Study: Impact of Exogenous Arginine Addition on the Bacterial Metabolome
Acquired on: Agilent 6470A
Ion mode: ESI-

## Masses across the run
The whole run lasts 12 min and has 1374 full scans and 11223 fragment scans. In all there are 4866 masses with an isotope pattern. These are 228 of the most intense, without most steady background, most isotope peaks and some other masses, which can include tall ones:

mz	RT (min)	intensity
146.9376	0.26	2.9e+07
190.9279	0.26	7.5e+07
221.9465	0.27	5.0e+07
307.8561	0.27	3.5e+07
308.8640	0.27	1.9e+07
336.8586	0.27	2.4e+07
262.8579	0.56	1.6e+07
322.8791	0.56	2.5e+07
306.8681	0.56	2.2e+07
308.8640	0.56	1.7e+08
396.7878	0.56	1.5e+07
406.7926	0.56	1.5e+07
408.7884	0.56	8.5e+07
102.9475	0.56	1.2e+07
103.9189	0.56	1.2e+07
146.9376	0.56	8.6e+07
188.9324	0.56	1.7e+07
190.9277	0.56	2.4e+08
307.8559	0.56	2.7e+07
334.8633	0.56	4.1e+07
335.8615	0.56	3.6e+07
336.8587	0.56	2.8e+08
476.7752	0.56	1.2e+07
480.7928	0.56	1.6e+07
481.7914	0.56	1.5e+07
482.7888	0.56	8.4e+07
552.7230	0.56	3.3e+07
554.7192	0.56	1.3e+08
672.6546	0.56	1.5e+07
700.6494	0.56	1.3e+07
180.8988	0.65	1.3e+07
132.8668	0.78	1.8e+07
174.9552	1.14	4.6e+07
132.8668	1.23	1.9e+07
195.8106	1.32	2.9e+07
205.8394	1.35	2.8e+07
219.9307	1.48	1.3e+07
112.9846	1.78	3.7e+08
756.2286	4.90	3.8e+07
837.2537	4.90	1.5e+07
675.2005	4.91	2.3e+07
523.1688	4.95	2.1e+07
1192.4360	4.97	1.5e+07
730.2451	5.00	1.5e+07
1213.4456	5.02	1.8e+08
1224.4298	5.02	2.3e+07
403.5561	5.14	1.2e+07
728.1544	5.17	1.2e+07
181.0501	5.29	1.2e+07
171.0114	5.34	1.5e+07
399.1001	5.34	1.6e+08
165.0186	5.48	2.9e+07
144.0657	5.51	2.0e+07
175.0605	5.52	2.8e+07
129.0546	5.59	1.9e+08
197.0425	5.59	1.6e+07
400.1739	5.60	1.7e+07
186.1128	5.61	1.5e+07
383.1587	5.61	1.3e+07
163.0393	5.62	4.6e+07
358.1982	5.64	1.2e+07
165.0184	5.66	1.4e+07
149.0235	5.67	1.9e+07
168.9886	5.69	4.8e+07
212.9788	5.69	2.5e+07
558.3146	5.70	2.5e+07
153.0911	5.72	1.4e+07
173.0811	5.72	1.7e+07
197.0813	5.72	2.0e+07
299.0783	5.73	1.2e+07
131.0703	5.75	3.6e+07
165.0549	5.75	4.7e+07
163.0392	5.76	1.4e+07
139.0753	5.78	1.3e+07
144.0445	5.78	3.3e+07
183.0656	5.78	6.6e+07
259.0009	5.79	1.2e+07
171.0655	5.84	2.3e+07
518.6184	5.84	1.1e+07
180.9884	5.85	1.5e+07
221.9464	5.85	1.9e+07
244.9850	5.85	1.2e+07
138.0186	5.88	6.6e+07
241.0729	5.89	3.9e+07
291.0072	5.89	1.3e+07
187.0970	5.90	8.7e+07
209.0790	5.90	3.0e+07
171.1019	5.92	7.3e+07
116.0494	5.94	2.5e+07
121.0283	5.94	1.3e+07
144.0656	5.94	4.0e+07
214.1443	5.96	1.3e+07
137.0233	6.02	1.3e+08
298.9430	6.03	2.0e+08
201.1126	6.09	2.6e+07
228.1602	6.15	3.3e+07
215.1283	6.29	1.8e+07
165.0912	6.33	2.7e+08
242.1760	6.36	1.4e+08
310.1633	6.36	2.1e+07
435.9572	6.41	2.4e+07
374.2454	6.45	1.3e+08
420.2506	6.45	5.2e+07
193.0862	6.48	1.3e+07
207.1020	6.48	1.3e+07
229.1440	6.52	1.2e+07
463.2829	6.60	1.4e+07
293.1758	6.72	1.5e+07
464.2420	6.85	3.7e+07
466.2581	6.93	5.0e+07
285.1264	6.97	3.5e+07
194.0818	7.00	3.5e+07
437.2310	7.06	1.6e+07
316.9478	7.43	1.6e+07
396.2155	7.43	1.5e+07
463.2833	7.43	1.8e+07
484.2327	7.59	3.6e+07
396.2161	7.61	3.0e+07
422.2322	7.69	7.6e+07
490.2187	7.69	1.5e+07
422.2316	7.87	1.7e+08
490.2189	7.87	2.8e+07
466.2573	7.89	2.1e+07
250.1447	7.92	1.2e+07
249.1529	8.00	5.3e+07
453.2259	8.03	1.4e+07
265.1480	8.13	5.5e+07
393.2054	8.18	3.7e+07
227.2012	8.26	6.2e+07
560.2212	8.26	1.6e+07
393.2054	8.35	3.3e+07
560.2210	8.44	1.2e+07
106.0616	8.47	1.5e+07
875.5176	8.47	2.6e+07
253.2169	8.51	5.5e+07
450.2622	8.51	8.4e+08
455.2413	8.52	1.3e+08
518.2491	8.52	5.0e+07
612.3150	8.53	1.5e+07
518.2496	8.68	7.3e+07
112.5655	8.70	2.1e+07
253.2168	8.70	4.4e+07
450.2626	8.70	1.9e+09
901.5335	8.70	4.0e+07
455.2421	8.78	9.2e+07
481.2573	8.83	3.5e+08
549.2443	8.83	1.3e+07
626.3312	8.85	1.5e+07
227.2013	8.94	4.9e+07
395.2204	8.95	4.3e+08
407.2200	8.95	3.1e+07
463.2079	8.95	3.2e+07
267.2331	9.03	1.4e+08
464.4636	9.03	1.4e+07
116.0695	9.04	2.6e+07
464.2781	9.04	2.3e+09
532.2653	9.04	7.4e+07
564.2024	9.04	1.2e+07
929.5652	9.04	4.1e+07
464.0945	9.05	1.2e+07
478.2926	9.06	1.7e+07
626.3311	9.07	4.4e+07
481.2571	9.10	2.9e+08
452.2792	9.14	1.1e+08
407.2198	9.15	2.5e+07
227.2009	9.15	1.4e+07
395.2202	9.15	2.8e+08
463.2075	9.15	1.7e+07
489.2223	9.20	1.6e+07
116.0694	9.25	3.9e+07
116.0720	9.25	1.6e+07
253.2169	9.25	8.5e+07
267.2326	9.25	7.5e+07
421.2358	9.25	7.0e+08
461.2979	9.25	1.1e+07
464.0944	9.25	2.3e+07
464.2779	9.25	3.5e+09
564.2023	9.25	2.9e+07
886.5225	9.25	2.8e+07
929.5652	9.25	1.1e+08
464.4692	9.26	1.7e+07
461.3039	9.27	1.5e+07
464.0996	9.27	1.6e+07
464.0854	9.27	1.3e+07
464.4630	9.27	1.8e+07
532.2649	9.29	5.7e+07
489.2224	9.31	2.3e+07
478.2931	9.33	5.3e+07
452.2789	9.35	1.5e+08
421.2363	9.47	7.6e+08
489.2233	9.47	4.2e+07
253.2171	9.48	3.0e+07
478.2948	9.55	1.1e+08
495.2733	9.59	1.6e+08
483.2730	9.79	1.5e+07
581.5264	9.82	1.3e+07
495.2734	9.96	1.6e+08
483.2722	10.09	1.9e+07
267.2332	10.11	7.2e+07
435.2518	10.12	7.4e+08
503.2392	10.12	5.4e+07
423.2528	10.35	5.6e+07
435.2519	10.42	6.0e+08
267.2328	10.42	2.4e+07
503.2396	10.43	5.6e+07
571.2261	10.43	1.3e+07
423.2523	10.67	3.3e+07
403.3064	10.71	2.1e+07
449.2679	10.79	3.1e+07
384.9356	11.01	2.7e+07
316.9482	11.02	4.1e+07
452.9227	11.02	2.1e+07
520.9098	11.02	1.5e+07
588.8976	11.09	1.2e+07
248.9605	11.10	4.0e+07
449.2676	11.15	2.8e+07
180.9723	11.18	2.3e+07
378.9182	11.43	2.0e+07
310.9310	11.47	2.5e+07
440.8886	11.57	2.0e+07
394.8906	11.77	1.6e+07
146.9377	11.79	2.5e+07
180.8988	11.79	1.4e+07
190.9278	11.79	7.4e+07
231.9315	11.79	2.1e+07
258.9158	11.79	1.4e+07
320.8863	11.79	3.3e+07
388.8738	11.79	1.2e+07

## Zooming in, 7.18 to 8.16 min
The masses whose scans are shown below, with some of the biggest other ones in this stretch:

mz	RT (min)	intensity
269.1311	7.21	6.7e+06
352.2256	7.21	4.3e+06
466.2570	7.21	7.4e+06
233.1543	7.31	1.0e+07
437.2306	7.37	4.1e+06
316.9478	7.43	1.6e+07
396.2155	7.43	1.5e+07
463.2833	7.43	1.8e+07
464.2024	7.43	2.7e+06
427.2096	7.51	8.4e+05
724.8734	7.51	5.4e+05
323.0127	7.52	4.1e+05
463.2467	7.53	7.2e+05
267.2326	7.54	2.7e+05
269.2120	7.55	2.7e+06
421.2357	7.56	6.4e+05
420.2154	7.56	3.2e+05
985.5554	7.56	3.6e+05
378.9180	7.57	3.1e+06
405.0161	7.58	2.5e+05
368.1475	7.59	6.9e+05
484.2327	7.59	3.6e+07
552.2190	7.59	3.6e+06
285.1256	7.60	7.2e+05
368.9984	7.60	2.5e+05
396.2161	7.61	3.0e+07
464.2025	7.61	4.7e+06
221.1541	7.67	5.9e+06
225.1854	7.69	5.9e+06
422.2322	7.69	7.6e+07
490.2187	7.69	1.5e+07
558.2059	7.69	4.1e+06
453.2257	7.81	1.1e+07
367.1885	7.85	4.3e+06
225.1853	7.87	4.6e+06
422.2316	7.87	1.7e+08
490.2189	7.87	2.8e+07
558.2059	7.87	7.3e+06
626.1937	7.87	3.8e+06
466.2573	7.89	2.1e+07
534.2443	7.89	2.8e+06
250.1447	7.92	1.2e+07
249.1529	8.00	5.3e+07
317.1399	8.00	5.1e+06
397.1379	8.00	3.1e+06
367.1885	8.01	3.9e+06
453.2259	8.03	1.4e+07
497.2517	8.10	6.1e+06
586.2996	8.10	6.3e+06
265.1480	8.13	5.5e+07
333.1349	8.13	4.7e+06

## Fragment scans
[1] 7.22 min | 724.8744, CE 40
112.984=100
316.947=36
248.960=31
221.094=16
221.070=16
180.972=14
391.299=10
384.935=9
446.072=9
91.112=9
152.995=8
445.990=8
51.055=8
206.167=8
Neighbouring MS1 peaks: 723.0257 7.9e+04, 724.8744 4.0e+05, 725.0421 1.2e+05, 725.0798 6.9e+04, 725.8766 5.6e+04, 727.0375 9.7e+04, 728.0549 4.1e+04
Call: Likely salt cluster ion: C11H7O18F6Na8-. (p = 0.54)

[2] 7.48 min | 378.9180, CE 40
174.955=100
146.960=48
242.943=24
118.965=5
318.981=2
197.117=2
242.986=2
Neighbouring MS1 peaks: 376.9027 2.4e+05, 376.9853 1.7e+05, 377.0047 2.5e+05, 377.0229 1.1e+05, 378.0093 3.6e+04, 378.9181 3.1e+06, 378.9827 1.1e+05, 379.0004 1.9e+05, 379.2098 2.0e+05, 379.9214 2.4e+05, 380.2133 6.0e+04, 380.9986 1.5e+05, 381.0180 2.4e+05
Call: Likely inorganic or metal-containing ion. (p = 0.80)

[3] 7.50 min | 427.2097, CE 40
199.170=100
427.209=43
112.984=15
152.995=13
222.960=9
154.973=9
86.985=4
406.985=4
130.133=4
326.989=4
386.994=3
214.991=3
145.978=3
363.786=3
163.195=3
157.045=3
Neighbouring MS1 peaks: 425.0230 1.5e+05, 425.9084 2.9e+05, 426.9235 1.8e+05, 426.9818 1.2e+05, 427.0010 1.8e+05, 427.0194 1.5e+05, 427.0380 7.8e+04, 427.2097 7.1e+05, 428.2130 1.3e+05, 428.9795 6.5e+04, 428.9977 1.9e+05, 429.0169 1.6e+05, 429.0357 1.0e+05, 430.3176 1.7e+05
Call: A weak lead: LPG 12:0, C18H37O9P, [M-H]-. (p = 0.78) The spectrum may be mixed.
Peak formulas, by exact mass: 152.995 = C3H6O5P-; 154.973 = C2H4O6P-; 199.170 = C12H23O2-; 427.209 = C18H36O9P- precursor

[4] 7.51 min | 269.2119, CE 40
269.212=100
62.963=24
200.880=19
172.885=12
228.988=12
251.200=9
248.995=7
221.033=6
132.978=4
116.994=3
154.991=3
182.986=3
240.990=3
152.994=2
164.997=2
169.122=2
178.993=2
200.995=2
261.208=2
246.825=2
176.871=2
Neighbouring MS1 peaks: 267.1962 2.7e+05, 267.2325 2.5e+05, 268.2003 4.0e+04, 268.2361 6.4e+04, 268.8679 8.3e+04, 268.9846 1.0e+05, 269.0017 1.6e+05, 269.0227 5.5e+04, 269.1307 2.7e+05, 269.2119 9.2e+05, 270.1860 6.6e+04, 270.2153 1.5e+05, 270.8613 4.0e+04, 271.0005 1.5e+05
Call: Composition C16H29O3-; not identified further. This scan alone may not settle the call.

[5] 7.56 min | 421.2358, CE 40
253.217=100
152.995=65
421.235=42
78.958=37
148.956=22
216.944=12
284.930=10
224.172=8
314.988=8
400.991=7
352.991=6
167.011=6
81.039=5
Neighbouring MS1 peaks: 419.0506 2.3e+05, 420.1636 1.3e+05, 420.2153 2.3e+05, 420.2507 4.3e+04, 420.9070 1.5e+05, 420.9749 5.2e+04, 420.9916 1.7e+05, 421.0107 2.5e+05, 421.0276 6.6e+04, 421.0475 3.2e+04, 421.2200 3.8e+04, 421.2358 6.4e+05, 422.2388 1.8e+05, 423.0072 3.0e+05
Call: Ion C20H38O7P-, likely [M-H]- of C20H39O7P; structure open. (p = 0.92).
Ranked candidates for C20H39O7P [M-H]-: CCCCCCC=CCCCCCCCC(=O)OCC(O)COP(=O)(O)OC (in silico), p=17%; CCCCCCC=CCCCCCCCC(=O)OC(CO)COP(=O)(O)OC (in silico), p=4%; none of these, p=79%
Peak formulas, by exact mass: 78.958 = O3P-; 152.995 = C3H6O5P-; 253.217 = C16H29O2-; 421.235 = C20H38O7P- precursor

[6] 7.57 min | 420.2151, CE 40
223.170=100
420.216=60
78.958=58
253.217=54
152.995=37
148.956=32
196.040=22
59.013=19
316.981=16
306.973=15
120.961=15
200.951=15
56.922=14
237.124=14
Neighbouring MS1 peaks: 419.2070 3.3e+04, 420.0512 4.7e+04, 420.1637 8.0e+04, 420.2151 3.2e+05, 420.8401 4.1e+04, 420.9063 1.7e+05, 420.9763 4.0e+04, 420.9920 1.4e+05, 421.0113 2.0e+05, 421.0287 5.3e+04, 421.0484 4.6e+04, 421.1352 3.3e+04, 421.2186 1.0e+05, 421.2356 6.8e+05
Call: Composition C19H35NO7P-; not identified further. (p = 0.94).
Peak formulas, by exact mass: 59.013 = C2H3O2-; 78.958 = O3P-; 152.995 = C3H6O5P-; 223.170 = C14H23O2-; 237.124 = C10H22O4P-; 253.217 = C16H29O2-; 420.216 = C19H35NO7P- precursor

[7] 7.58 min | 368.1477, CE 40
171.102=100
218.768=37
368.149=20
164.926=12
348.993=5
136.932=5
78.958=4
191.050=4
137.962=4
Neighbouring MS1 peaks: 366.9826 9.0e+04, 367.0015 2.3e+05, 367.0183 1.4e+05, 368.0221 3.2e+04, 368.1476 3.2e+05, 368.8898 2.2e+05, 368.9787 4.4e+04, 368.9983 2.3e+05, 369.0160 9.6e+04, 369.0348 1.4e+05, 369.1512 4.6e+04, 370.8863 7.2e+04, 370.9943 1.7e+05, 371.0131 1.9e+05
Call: A weak lead: LPE 9:1;O, C14H28NO8P, [M-H]-. This scan alone may not settle the call. (p = 0.51).
Peak formulas, by exact mass: 78.958 = O3P-; 171.102 = C9H15O3-; 368.149 = C14H27NO8P- precursor

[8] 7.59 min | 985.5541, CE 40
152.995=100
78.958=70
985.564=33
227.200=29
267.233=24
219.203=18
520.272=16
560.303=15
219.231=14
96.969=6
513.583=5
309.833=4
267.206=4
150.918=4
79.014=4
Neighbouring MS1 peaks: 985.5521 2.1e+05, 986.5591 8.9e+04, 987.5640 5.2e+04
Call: Probably PE 18:1, C23H44NO8P, as [2M-H]-. This ion alone may not settle the call. (p = 0.77).
Peak formulas, by exact mass: 78.958 = O3P-; 96.969 = H2O4P-; 227.200 = C14H27O2-

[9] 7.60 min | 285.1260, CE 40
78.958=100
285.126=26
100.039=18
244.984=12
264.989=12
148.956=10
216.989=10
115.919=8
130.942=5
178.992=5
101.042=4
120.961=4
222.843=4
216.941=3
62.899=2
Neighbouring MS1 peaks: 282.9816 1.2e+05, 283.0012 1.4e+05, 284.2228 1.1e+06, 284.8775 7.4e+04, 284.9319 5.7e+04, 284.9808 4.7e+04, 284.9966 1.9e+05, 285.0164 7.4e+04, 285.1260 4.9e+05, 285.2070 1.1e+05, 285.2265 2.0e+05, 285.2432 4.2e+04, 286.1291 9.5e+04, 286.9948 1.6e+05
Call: Tentative composition C14H22O4P-. (p = 0.54) The spectrum may be mixed.
Ranked candidates for C14H23O4P [M-H]-: (4-octylphenyl) dihydrogen phosphate, CCCCCCCCc1ccc(OP(=O)(O)O)cc1, p=7%; (2,4-ditert-butylphenyl) dihydrogen phosphate, CC(C)(C)c1ccc(OP(=O)(O)O)c(C(C)(C)C)c1, p=6%; (3,5-ditert-butylphenyl) dihydrogen phosphate, CC(C)(C)c1cc(OP(=O)(O)O)cc(C(C)(C)C)c1, p=3%; none of these, p=84%
Peak formulas, by exact mass: 78.958 = O3P-; 285.126 = C14H22O4P- precursor

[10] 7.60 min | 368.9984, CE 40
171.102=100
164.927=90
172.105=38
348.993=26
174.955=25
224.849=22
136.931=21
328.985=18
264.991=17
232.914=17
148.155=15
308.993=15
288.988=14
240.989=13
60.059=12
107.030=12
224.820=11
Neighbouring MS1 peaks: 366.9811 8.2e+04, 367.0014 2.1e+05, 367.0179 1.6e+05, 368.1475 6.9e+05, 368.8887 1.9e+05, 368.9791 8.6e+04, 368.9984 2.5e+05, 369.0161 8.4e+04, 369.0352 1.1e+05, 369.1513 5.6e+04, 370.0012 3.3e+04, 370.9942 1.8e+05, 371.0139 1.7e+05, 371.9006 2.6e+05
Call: No formula scored well. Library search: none. The spectrum may be mixed.

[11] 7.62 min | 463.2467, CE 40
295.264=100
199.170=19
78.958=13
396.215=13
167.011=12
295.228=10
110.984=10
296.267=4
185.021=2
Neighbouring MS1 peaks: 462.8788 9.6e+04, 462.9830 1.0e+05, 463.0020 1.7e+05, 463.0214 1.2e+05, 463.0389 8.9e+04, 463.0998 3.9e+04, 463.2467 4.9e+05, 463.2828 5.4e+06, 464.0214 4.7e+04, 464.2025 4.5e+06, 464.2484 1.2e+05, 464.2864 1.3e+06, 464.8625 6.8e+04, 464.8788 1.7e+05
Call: Candidate ion formulas, none certain: C22H40O8P- 0.75. If right, neutral C22H41O8P, [M-H]-. Assuming C22H40O8P-: fragment formulas: 295.264 C19H35O2-, 295.228 C18H31O3-, 199.170 C12H23O2-, 167.011 C4H8O5P-, 110.984 CH4O4P-, 78.958 O3P-. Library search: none. The spectrum may be mixed.

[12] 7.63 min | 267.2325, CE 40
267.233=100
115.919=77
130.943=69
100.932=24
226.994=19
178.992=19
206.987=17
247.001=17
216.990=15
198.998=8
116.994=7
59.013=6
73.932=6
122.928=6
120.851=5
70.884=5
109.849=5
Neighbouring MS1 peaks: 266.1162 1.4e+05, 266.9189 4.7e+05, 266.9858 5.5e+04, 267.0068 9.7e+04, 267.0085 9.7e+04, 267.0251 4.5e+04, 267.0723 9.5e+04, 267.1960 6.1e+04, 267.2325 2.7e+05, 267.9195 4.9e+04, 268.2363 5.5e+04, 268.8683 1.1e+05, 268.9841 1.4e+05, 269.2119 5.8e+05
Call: Composition C17H31O2-; not identified further. May be an in-source fragment. Some main peaks are unassigned, so the spectrum may be mixed. The spectrum may be mixed.

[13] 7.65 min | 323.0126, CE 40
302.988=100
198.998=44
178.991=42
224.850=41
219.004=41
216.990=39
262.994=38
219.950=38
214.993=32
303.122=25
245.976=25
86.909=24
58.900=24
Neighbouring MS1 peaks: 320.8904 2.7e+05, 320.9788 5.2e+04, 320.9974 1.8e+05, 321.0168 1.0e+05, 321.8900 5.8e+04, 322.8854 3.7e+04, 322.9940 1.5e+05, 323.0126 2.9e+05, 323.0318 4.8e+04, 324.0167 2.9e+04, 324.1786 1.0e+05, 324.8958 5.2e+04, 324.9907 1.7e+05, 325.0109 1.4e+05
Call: Candidate ion formulas, none certain: C13H11N2O4S2- 0.10. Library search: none.

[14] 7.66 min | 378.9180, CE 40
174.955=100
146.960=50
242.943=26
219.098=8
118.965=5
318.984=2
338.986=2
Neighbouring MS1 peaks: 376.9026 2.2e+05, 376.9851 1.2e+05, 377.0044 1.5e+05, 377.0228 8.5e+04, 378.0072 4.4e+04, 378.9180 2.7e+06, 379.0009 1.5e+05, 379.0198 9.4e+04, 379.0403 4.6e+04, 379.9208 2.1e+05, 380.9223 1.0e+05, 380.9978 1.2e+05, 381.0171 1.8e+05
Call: Likely inorganic or metal-containing ion. (p = 0.80)

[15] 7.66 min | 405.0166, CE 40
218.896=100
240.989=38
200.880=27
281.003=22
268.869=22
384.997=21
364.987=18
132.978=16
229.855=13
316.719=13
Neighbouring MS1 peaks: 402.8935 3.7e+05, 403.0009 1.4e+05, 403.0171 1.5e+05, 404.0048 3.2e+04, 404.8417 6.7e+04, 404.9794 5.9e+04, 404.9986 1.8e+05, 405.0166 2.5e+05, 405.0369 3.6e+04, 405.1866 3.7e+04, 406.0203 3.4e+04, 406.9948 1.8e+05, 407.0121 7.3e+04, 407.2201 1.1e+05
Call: Likely inorganic or metal-containing ion. (p = 0.65) The spectrum may be mixed.

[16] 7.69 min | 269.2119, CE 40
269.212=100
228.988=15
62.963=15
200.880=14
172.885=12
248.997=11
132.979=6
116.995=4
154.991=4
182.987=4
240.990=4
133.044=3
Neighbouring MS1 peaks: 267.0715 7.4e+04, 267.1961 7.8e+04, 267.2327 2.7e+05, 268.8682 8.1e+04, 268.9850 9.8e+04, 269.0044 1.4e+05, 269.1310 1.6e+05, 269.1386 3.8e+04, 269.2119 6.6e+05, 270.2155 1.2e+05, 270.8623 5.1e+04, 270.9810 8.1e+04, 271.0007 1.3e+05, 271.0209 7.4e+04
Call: Composition C16H29O3-; not identified further. This scan alone may not settle the call.

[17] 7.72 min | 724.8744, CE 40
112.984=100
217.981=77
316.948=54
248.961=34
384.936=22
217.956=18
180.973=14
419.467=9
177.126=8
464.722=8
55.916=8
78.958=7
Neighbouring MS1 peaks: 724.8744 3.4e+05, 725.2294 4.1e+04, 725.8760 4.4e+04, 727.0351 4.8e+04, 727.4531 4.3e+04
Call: Likely salt cluster ion: C11H7O18F6Na8-. (p = 0.54)

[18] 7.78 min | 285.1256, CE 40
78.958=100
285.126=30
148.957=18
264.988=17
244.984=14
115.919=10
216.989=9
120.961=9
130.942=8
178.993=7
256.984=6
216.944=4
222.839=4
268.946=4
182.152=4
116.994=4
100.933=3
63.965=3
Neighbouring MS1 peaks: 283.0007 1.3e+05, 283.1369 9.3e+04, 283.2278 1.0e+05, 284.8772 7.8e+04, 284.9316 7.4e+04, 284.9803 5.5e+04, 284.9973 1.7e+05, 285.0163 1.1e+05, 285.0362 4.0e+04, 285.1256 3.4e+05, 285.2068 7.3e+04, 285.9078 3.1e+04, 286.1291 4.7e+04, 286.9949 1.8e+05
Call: Tentative composition C12H26ClO3S-. This ion alone may not settle the call. (p = 0.69) The spectrum may be mixed.
Peak formulas, by exact mass: 78.958 = CClO2-; 285.126 = C12H26ClO3S- precursor

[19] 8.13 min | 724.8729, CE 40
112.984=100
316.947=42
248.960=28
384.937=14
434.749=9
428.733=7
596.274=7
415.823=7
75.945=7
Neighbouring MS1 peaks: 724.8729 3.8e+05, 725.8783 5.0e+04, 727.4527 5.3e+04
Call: Likely salt cluster ion: C11H7O18F6Na8-. (p = 0.54)

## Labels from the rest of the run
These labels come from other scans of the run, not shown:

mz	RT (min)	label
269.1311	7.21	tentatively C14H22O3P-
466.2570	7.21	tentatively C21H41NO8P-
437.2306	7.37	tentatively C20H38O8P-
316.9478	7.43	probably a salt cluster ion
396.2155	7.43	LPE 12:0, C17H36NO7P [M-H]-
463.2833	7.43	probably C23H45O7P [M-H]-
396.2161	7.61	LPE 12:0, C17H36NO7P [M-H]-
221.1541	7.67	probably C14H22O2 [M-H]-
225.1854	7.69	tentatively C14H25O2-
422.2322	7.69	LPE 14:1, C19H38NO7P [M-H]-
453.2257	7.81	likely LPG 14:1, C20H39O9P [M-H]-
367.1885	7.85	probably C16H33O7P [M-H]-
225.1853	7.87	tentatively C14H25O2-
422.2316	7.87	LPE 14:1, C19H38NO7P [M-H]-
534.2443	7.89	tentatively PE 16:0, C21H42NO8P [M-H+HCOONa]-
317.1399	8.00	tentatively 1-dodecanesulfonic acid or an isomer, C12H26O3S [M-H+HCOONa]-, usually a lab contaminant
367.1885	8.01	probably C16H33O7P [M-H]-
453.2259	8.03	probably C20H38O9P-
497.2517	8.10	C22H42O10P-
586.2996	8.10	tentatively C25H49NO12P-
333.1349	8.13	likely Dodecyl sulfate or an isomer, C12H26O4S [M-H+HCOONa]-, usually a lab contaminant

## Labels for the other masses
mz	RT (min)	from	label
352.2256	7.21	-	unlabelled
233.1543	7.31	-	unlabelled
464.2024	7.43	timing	probably [M-H+HCOONa]- of the molecule that gives 396.2155 (LPE 12:0)
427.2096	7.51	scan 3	tentatively LPG 12:0, C18H37O9P [M-H]- (the spectrum may be mixed)
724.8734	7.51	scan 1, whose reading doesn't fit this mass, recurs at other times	unlabelled (perhaps background, or a peak's tail)
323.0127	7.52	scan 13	unlabelled
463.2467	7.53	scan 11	unlabelled
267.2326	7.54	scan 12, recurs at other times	probably C17H31O2- (the spectrum may be mixed) (perhaps background, or a peak's tail)
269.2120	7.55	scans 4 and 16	probably C16H29O3-
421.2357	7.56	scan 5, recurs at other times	probably C20H39O7P [M-H]- (perhaps background, or a peak's tail)
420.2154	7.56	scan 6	C19H35NO7P-
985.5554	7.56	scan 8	likely PE 18:1, C23H44NO8P [2M-H]-
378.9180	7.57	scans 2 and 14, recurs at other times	probably an inorganic or metal-containing ion (perhaps background, or a peak's tail)
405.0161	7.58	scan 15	probably an inorganic or metal-containing ion
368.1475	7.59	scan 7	tentatively LPE 9:1;O, C14H28NO8P [M-H]-
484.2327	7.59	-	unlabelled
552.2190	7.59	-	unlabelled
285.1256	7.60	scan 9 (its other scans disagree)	tentatively C14H22O4P- (the spectrum may be mixed)
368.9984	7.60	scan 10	unlabelled
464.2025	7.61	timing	probably [M-H+HCOONa]- of the molecule that gives 396.2161 (LPE 12:0)
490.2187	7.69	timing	probably [M-H+HCOONa]- of the molecule that gives 422.2322 (LPE 14:1)
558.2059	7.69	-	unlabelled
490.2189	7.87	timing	probably [M-H+HCOONa]- of the molecule that gives 422.2316 (LPE 14:1)
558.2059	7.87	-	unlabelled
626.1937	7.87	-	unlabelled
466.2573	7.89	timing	probably [M-H]- of the molecule that gives 534.2443 (tentatively PE 16:0)
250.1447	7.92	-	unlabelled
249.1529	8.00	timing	probably [M-H]- of the molecule that gives 317.1399 (tentatively 1-dodecanesulfonic acid or an isomer), usually a lab contaminant
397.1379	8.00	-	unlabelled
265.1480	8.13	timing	probably [M-H]- of the molecule that gives 333.1349 (likely Dodecyl sulfate or an isomer), usually a lab contaminant

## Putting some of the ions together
- At 7.43 min, 2 masses probably come from one molecule, LPE 12:0 (C17H36NO7P): 396.2155 [M-H]- and 464.2024 [M-H+HCOONa]-.
- At 7.61 min, 2 masses probably come from one molecule, LPE 12:0 (C17H36NO7P): 396.2161 [M-H]- and 464.2025 [M-H+HCOONa]-.
- At 7.69 min, 2 masses probably come from one molecule, LPE 14:1 (C19H38NO7P): 422.2322 [M-H]- and 490.2187 [M-H+HCOONa]-.
- At 7.87 min, 2 masses probably come from one molecule, LPE 14:1 (C19H38NO7P): 422.2316 [M-H]- and 490.2189 [M-H+HCOONa]-.
- At 7.89 min, 2 masses probably come from one molecule, tentatively PE 16:0 (C21H42NO8P): 534.2443 [M-H+HCOONa]- and 466.2573 [M-H]-.
- At 8.00 min, 2 masses probably come from one molecule, tentatively 1-dodecanesulfonic acid or an isomer (C12H26O3S), usually a lab contaminant: 317.1399 [M-H+HCOONa]- and 249.1529 [M-H]-.
- At 8.13 min, 2 masses probably come from one molecule, likely Dodecyl sulfate or an isomer (C12H26O4S), usually a lab contaminant: 333.1349 [M-H+HCOONa]- and 265.1480 [M-H]-.